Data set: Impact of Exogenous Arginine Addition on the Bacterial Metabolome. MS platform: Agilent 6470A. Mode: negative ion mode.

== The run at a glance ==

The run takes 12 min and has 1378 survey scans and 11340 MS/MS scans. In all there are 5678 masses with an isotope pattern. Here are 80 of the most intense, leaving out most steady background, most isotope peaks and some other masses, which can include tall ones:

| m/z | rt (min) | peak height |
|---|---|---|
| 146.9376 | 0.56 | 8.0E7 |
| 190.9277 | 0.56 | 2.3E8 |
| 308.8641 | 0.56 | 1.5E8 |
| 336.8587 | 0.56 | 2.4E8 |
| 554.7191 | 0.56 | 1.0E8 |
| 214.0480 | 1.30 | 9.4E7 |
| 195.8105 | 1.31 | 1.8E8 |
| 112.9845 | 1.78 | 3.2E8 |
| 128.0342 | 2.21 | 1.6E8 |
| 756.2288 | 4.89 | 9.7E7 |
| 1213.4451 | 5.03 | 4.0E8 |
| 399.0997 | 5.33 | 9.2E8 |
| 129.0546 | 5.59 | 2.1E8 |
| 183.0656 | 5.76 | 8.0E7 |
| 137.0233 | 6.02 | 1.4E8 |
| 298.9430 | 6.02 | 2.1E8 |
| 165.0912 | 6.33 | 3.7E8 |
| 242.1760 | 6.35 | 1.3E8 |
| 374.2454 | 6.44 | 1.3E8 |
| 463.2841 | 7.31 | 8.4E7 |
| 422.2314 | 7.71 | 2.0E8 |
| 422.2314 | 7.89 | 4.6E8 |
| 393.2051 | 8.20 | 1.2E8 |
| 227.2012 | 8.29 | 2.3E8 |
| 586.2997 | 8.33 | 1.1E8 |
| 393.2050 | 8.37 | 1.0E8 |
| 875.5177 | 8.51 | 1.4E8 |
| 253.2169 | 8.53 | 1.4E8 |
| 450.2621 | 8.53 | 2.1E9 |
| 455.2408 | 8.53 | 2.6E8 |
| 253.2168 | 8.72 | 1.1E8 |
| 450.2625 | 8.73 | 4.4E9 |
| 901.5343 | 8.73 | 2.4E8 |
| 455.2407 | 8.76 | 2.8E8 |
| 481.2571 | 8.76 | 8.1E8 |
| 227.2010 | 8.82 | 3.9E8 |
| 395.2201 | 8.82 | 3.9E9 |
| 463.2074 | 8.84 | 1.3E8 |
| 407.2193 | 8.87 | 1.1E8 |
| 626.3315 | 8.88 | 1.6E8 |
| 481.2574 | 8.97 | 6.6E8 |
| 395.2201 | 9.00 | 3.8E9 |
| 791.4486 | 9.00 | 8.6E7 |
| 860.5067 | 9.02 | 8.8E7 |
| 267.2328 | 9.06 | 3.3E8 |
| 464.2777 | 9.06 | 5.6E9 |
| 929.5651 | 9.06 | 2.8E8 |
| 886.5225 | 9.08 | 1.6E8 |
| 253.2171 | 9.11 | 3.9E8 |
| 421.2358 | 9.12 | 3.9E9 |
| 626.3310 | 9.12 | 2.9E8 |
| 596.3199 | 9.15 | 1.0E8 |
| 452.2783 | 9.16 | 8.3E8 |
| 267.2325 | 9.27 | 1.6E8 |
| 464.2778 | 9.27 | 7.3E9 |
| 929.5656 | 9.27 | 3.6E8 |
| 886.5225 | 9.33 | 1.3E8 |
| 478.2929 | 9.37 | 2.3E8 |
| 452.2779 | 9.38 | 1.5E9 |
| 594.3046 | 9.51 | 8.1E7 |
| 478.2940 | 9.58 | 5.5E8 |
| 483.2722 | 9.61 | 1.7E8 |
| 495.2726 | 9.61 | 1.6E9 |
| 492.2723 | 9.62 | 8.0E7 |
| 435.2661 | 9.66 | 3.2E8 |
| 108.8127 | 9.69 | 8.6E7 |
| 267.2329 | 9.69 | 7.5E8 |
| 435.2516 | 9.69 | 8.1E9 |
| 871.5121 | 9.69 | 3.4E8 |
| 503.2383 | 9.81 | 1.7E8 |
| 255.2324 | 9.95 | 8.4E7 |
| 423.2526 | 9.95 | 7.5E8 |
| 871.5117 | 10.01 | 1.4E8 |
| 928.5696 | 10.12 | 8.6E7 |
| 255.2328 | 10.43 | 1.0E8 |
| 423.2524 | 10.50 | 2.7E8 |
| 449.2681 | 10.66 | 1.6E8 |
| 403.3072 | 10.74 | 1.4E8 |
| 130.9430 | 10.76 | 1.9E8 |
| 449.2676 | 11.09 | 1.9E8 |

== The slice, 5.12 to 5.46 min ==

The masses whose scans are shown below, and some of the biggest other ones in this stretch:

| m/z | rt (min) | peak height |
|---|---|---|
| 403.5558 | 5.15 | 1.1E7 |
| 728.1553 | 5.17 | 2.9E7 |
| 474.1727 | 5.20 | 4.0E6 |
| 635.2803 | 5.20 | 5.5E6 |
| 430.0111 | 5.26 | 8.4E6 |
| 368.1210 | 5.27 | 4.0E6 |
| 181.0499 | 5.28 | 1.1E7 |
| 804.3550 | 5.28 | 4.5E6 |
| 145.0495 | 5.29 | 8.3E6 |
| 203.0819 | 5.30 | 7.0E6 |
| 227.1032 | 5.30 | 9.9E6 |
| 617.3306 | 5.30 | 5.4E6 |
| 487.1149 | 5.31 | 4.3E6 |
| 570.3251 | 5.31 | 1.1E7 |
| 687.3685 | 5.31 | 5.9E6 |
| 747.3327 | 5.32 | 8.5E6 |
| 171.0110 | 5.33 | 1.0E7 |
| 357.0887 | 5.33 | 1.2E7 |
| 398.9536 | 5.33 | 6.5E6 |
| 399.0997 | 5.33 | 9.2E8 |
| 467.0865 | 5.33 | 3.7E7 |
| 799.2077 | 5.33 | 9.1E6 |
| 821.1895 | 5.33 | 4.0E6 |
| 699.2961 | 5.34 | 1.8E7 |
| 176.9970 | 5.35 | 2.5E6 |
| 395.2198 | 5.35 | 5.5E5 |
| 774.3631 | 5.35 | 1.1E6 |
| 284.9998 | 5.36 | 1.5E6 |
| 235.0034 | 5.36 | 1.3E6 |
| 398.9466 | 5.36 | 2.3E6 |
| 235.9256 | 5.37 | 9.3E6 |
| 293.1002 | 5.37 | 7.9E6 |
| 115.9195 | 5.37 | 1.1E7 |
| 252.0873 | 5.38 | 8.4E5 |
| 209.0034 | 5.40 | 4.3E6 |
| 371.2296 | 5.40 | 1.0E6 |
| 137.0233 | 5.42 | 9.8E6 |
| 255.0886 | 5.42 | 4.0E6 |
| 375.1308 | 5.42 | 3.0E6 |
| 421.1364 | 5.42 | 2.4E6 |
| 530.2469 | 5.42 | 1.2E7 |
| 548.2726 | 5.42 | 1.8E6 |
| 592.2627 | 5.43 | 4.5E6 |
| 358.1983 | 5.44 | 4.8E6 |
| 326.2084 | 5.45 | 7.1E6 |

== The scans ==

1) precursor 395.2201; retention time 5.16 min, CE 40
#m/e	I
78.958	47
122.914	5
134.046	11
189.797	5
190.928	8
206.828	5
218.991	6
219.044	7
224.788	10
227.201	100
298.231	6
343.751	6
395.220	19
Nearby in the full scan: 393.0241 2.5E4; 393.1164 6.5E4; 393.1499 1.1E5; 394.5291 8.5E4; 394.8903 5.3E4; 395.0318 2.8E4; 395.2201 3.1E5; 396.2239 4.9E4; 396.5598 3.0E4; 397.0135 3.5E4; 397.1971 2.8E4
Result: Likely formula C18H37O7P ([M-H]-, ion C18H36O7P-). Estimated probability 0.92. Class: Glycerophospholipids. A better scan would help confirm this.
Chance of each structure for C18H37O7P [M-H]-: CCCCCCCCCCCCCC(=O)OCC(O)COP(=O)(O)OC (in silico): 12% | (2-methoxy-3-phosphonooxypropyl) tetradecanoate, CCCCCCCCCCCCCC(=O)OCC(COP(=O)(O)O)OC: 5% | CCCCCCCCCCCCCC(=O)OC(CO)COP(=O)(O)OC (in silico): 4% | none of these: 79%
Annotated peaks: 78.958 = O3P- | 227.201 = C14H27O2- (C4H9O5P lost) | 395.220 = precursor

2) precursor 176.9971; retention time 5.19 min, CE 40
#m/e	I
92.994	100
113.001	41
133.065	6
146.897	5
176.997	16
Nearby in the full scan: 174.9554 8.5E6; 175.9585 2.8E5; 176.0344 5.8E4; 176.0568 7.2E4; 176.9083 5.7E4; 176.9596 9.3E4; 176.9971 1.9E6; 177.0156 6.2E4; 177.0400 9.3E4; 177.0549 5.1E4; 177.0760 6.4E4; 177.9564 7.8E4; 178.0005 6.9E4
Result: Composition C4H2F5O2-; not identified further. Estimated probability 0.99.
Annotated peaks: 92.994 = C3F3- (CH2F2O2 lost) | 113.001 = C3HF4- (CHFO2 lost) | 176.997 = precursor

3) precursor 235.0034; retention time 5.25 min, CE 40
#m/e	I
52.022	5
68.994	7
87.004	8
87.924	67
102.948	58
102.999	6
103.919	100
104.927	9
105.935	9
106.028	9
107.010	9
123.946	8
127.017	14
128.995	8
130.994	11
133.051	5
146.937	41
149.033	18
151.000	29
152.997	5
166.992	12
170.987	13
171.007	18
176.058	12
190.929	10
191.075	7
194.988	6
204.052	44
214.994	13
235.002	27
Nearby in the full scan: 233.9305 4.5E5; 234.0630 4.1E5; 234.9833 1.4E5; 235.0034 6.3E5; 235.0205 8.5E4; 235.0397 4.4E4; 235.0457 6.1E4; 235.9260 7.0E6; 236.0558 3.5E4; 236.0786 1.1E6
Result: Composition C6H4F5O4-; not identified further. Some main peaks are unassigned, so the spectrum may be mixed.

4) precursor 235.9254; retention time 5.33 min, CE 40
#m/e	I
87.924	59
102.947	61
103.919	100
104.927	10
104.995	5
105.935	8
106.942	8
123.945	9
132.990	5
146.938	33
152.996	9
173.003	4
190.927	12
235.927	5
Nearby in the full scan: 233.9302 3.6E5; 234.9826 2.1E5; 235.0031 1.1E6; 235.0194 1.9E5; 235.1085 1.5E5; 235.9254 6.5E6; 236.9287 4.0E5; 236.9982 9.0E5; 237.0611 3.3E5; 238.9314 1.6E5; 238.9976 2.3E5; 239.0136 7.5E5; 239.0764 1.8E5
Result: Likely inorganic or metal-containing ion. Estimated probability 0.80.

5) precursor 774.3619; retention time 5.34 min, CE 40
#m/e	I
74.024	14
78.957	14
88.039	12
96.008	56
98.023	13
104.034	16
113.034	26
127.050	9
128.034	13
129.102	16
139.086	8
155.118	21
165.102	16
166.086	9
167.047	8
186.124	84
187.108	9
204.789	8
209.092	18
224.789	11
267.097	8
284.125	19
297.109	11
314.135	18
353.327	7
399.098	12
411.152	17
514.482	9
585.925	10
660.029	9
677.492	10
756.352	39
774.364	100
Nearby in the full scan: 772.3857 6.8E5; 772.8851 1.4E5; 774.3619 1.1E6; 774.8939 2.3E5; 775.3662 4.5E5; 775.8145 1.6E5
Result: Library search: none. Formula: undetermined.

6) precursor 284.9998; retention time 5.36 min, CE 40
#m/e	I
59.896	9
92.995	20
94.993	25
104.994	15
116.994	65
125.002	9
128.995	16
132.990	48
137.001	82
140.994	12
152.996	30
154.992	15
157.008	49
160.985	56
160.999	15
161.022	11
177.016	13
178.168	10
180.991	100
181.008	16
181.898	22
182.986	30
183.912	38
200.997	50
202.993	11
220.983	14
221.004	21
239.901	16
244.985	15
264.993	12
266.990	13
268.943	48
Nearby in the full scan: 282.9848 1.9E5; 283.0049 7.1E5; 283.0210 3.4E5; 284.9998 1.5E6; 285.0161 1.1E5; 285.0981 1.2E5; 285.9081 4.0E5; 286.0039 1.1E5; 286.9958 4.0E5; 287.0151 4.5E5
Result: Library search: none. Formula: undetermined. Mass differences fit HF to 264.993, CH2O2 + H2O to 220.983.

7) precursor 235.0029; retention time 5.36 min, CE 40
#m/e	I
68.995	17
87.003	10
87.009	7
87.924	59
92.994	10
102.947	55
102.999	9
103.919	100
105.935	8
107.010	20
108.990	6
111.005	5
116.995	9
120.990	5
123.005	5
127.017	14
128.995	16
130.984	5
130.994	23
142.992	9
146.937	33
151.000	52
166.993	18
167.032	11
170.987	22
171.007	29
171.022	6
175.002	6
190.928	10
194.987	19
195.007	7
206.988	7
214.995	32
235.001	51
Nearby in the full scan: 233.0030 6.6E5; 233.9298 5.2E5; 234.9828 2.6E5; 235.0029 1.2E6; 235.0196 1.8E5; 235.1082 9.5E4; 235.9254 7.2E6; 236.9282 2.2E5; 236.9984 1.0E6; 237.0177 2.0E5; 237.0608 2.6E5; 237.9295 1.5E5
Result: Composition C6H4F5O4-; not identified further. Some main peaks are unassigned, so the spectrum may be mixed.

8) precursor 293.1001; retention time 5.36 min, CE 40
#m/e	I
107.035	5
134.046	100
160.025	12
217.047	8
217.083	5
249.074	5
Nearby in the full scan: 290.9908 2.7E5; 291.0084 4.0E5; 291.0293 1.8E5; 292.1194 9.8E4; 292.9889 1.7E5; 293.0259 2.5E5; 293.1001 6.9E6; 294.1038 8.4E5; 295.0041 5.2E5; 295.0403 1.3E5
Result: Likely formula C11H14N6O4 ([M-H]-, ion C11H13N6O4-). Estimated probability 0.96. Class: Carboxylic acids and derivatives.
Chance of each structure for C11H14N6O4 [M-H]-: COC(=O)C(NC(=O)Nc1ncnc2nc[nH]c12)C(C)O (in silico): 22% | none of these: 78%
Annotated peaks: 134.046 = C5H4N5- (C6H9NO4 lost) | 217.047 = C8H5N6O2- (C3H8O2 lost) | 217.083 = C9H9N6O- (C2H4O3 lost) | 249.074 = C9H9N6O3- (C2H4O lost)

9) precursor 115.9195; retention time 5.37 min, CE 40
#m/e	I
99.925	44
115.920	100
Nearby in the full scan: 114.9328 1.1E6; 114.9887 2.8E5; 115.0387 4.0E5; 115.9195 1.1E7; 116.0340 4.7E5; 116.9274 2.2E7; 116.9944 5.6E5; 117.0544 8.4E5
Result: Likely inorganic or metal-containing ion. Estimated probability 0.80.

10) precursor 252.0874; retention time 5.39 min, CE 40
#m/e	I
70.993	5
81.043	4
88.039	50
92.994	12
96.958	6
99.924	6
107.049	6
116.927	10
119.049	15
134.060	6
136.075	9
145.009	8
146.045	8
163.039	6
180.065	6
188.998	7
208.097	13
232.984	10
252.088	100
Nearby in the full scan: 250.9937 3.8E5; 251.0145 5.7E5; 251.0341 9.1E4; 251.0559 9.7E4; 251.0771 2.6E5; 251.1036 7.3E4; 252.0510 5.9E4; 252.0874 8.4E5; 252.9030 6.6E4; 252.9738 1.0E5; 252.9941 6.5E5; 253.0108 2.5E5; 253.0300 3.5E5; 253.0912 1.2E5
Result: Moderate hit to N-Lactoyl-tyrosine (N-Lac-Tyr), c1cc(CC(N=C(O)C(C)O)C(=O)O)ccc1O; C12H15NO5 as [M-H]-. The formula is firmer than the structure. Compound class: Organic acids and derivatives > Carboxylic acids and derivatives.
Annotated peaks: 88.039 = C3H6NO2- (C9H8O3 lost) | 107.049 = C7H7O- (C5H7NO4 lost) | 119.049 = C8H7O- (C4H7NO4 lost) | 134.060 = C8H8NO- (C4H6O4 lost) | 136.075 = C8H10NO- (C4H4O4 lost) | 146.045 = C5H8NO4- (C7H6O lost) | 163.039 = C9H7O3- (C3H7NO2 lost) | 180.065 = C9H10NO3- (C3H4O2 lost) | 208.097 = C11H14NO3- (CO2 lost) | 252.088 = precursor

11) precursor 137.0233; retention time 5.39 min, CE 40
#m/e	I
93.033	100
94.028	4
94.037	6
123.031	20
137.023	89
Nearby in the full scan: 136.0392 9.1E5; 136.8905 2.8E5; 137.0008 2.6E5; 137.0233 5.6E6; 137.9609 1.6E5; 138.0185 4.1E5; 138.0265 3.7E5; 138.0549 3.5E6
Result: Likely formula C7H6O3 ([M-H]-, ion C7H5O3-). Estimated probability 0.99.
Chance of each structure for C7H6O3 [M-H]-: Salicylic acid, O=C(O)c1ccccc1O: 25% | 4-Hydroxybenzoic acid, O=C(O)c1ccc(O)cc1: 13% | 3-hydroxybenzoic acid, O=C(O)c1cccc(O)c1: 8% | 3,4-Dihydroxybenzaldehyde, O=Cc1ccc(O)c(O)c1: 6% | 2-pyran-4-ylideneacetic acid, O=C(O)C=C1C=COC=C1: 3% | none of these: 45%
Annotated peaks: 93.033 = C6H5O- (CO2 lost) | 137.023 = precursor

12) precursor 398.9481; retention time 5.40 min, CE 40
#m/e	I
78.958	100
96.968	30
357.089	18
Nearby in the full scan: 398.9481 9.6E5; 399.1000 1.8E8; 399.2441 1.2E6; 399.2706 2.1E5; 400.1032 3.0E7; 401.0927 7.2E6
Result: Likely inorganic or metal-containing ion. Estimated probability 0.80. The spectrum may be mixed.

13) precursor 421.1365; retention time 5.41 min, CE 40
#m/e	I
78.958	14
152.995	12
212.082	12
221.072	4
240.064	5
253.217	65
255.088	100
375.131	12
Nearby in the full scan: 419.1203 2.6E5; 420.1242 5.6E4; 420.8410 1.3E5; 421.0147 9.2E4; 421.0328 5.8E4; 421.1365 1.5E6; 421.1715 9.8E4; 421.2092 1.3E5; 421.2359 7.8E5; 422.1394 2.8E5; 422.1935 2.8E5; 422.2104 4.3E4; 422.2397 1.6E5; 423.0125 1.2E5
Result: Composition C18H21N4O8-; not identified further. Estimated probability 0.97. Class: Pteridines and derivatives.
Annotated peaks: 212.082 = C12H10N3O- | 240.064 = C14H10NO3- (C4H11N3O5 lost) | 375.131 = C17H19N4O6- (CH2O2 lost)

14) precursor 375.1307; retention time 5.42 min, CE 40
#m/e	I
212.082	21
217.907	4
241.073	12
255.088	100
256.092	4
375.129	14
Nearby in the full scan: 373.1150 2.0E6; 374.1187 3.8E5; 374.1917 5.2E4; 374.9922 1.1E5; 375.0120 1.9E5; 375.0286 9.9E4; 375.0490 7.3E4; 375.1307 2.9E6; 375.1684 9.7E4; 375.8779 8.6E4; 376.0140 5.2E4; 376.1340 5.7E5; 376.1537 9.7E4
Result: C17H20N4O6, seen as [M-H]-. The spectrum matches Riboflavin, C(O)C(O)C(O)C(O)Cn1c2nc(=O)[nH]c(=O)c-2nc2cc(C)c(C)cc21 (MSI level 2). Class: Pteridines and derivatives.
Annotated peaks: 212.082 = C12H10N3O- (C5H9NO5 lost) | 241.073 = C12H9N4O2- (*n1c2nc(=O)[nH]c(=O)c-2nc2cc(C)c(C)cc21) | 375.129 = precursor

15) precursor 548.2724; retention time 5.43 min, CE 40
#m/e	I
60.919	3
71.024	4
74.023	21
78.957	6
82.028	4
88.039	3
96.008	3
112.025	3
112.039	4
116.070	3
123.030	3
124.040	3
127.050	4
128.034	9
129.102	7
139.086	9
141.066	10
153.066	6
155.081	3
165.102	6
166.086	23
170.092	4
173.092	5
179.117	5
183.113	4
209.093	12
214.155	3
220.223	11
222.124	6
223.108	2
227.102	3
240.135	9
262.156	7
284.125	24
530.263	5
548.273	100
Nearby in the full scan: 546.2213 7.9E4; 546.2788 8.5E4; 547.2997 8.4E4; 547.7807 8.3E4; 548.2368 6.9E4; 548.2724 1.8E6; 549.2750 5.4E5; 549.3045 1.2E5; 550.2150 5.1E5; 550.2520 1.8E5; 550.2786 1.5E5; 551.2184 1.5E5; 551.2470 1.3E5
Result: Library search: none. Formula: undetermined.

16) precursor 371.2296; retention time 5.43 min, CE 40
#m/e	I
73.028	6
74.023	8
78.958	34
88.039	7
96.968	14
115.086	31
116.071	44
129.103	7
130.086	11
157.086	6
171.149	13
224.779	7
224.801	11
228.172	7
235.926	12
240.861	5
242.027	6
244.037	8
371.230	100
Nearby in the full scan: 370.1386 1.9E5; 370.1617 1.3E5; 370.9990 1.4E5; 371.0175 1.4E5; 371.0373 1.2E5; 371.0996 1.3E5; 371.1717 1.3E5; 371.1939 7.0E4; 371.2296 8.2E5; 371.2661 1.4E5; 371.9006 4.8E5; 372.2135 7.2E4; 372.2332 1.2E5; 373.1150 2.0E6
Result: Likely formula C17H32N4O5 ([M-H]-, ion C17H31N4O5-). Estimated probability 0.95. Class: Polypeptides.
Chance of each structure for C17H32N4O5 [M-H]-: CC(C)C(N)C(=O)NCC(=O)NC(C(=O)NC(C(=O)O)C(C)C)C(C)C (in silico): 11% | none of these: 89%
Annotated peaks: 73.028 = C3H5O2- | 88.039 = C3H6NO2- | 115.086 = C5H11N2O- | 116.071 = C5H10NO2- | 129.103 = C6H13N2O- | 130.086 = C6H12NO2- | 157.086 = C8H13O3- | 171.149 = C9H19N2O- | 371.230 = precursor

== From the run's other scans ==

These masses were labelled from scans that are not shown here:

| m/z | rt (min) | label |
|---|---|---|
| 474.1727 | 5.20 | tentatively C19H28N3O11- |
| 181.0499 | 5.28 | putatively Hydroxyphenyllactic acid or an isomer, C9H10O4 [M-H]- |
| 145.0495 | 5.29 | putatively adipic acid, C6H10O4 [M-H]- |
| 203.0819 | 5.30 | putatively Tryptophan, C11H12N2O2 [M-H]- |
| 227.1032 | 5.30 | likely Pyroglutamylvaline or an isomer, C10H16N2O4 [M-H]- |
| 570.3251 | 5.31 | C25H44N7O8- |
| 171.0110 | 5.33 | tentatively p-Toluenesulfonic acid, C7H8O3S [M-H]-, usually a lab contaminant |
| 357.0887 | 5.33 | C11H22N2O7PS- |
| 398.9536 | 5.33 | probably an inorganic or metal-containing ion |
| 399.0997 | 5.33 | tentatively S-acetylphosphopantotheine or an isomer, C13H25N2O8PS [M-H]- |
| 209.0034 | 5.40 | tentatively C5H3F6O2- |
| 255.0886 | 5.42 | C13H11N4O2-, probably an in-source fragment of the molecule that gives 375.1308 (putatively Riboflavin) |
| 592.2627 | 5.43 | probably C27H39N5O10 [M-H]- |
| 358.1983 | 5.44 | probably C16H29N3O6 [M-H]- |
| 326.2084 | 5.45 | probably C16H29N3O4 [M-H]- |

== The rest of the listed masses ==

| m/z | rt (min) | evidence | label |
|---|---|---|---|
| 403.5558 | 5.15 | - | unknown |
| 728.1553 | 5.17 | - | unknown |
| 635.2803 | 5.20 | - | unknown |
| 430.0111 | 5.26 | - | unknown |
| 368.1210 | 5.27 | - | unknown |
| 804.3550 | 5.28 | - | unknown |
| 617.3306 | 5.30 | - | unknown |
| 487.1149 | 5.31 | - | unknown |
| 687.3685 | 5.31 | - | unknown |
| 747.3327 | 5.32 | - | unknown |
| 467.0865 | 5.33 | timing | probably [M-H+HCOONa]- of the molecule that gives 399.0997 (tentatively S-acetylphosphopantotheine or an isomer) |
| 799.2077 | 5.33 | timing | probably [2M-H]- of the molecule that gives 399.0997 (tentatively S-acetylphosphopantotheine or an isomer) |
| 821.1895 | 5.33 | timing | probably [2M+Na-2H]- of the molecule that gives 399.0997 (tentatively S-acetylphosphopantotheine or an isomer) |
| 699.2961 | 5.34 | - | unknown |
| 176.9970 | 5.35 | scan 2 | C4H2F5O2- |
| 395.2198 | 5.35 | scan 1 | probably C18H37O7P [M-H]- |
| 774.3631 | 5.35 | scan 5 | unknown |
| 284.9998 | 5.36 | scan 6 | unknown |
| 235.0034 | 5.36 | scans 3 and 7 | probably C6H4F5O4- (the spectrum may be mixed) |
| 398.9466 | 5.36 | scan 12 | probably an inorganic or metal-containing ion |
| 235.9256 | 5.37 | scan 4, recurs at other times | probably an inorganic or metal-containing ion (perhaps background, or a peak's tail) |
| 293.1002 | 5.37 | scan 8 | probably C11H14N6O4 [M-H]- |
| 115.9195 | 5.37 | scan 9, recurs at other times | probably an inorganic or metal-containing ion (perhaps background, or a peak's tail) |
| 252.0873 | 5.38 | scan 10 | tentatively N-Lactoyl-tyrosine (N-Lac-Tyr) or an isomer, C12H15NO5 [M-H]- |
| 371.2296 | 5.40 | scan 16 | probably C17H32N4O5 [M-H]- |
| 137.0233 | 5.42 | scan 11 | probably C7H6O3 [M-H]- |
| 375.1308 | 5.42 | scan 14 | putatively Riboflavin, C17H20N4O6 [M-H]- |
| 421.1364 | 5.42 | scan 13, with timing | probably [M+HCOO]- of the molecule that gives 375.1308 (putatively Riboflavin) |
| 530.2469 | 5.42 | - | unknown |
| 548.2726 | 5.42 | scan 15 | unknown |

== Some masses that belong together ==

- At 5.33 min, 4 masses probably come from one molecule, tentatively S-acetylphosphopantotheine or an isomer (C13H25N2O8PS): 399.0997 [M-H]-, 467.0865 [M-H+HCOONa]-, 799.2077 [2M-H]- and 821.1895 [2M+Na-2H]-.
- At 5.42 min, 3 masses probably come from one molecule, putatively Riboflavin (C17H20N4O6): 375.1308 [M-H]-, 421.1364 [M+HCOO]- and 255.0886 fragment.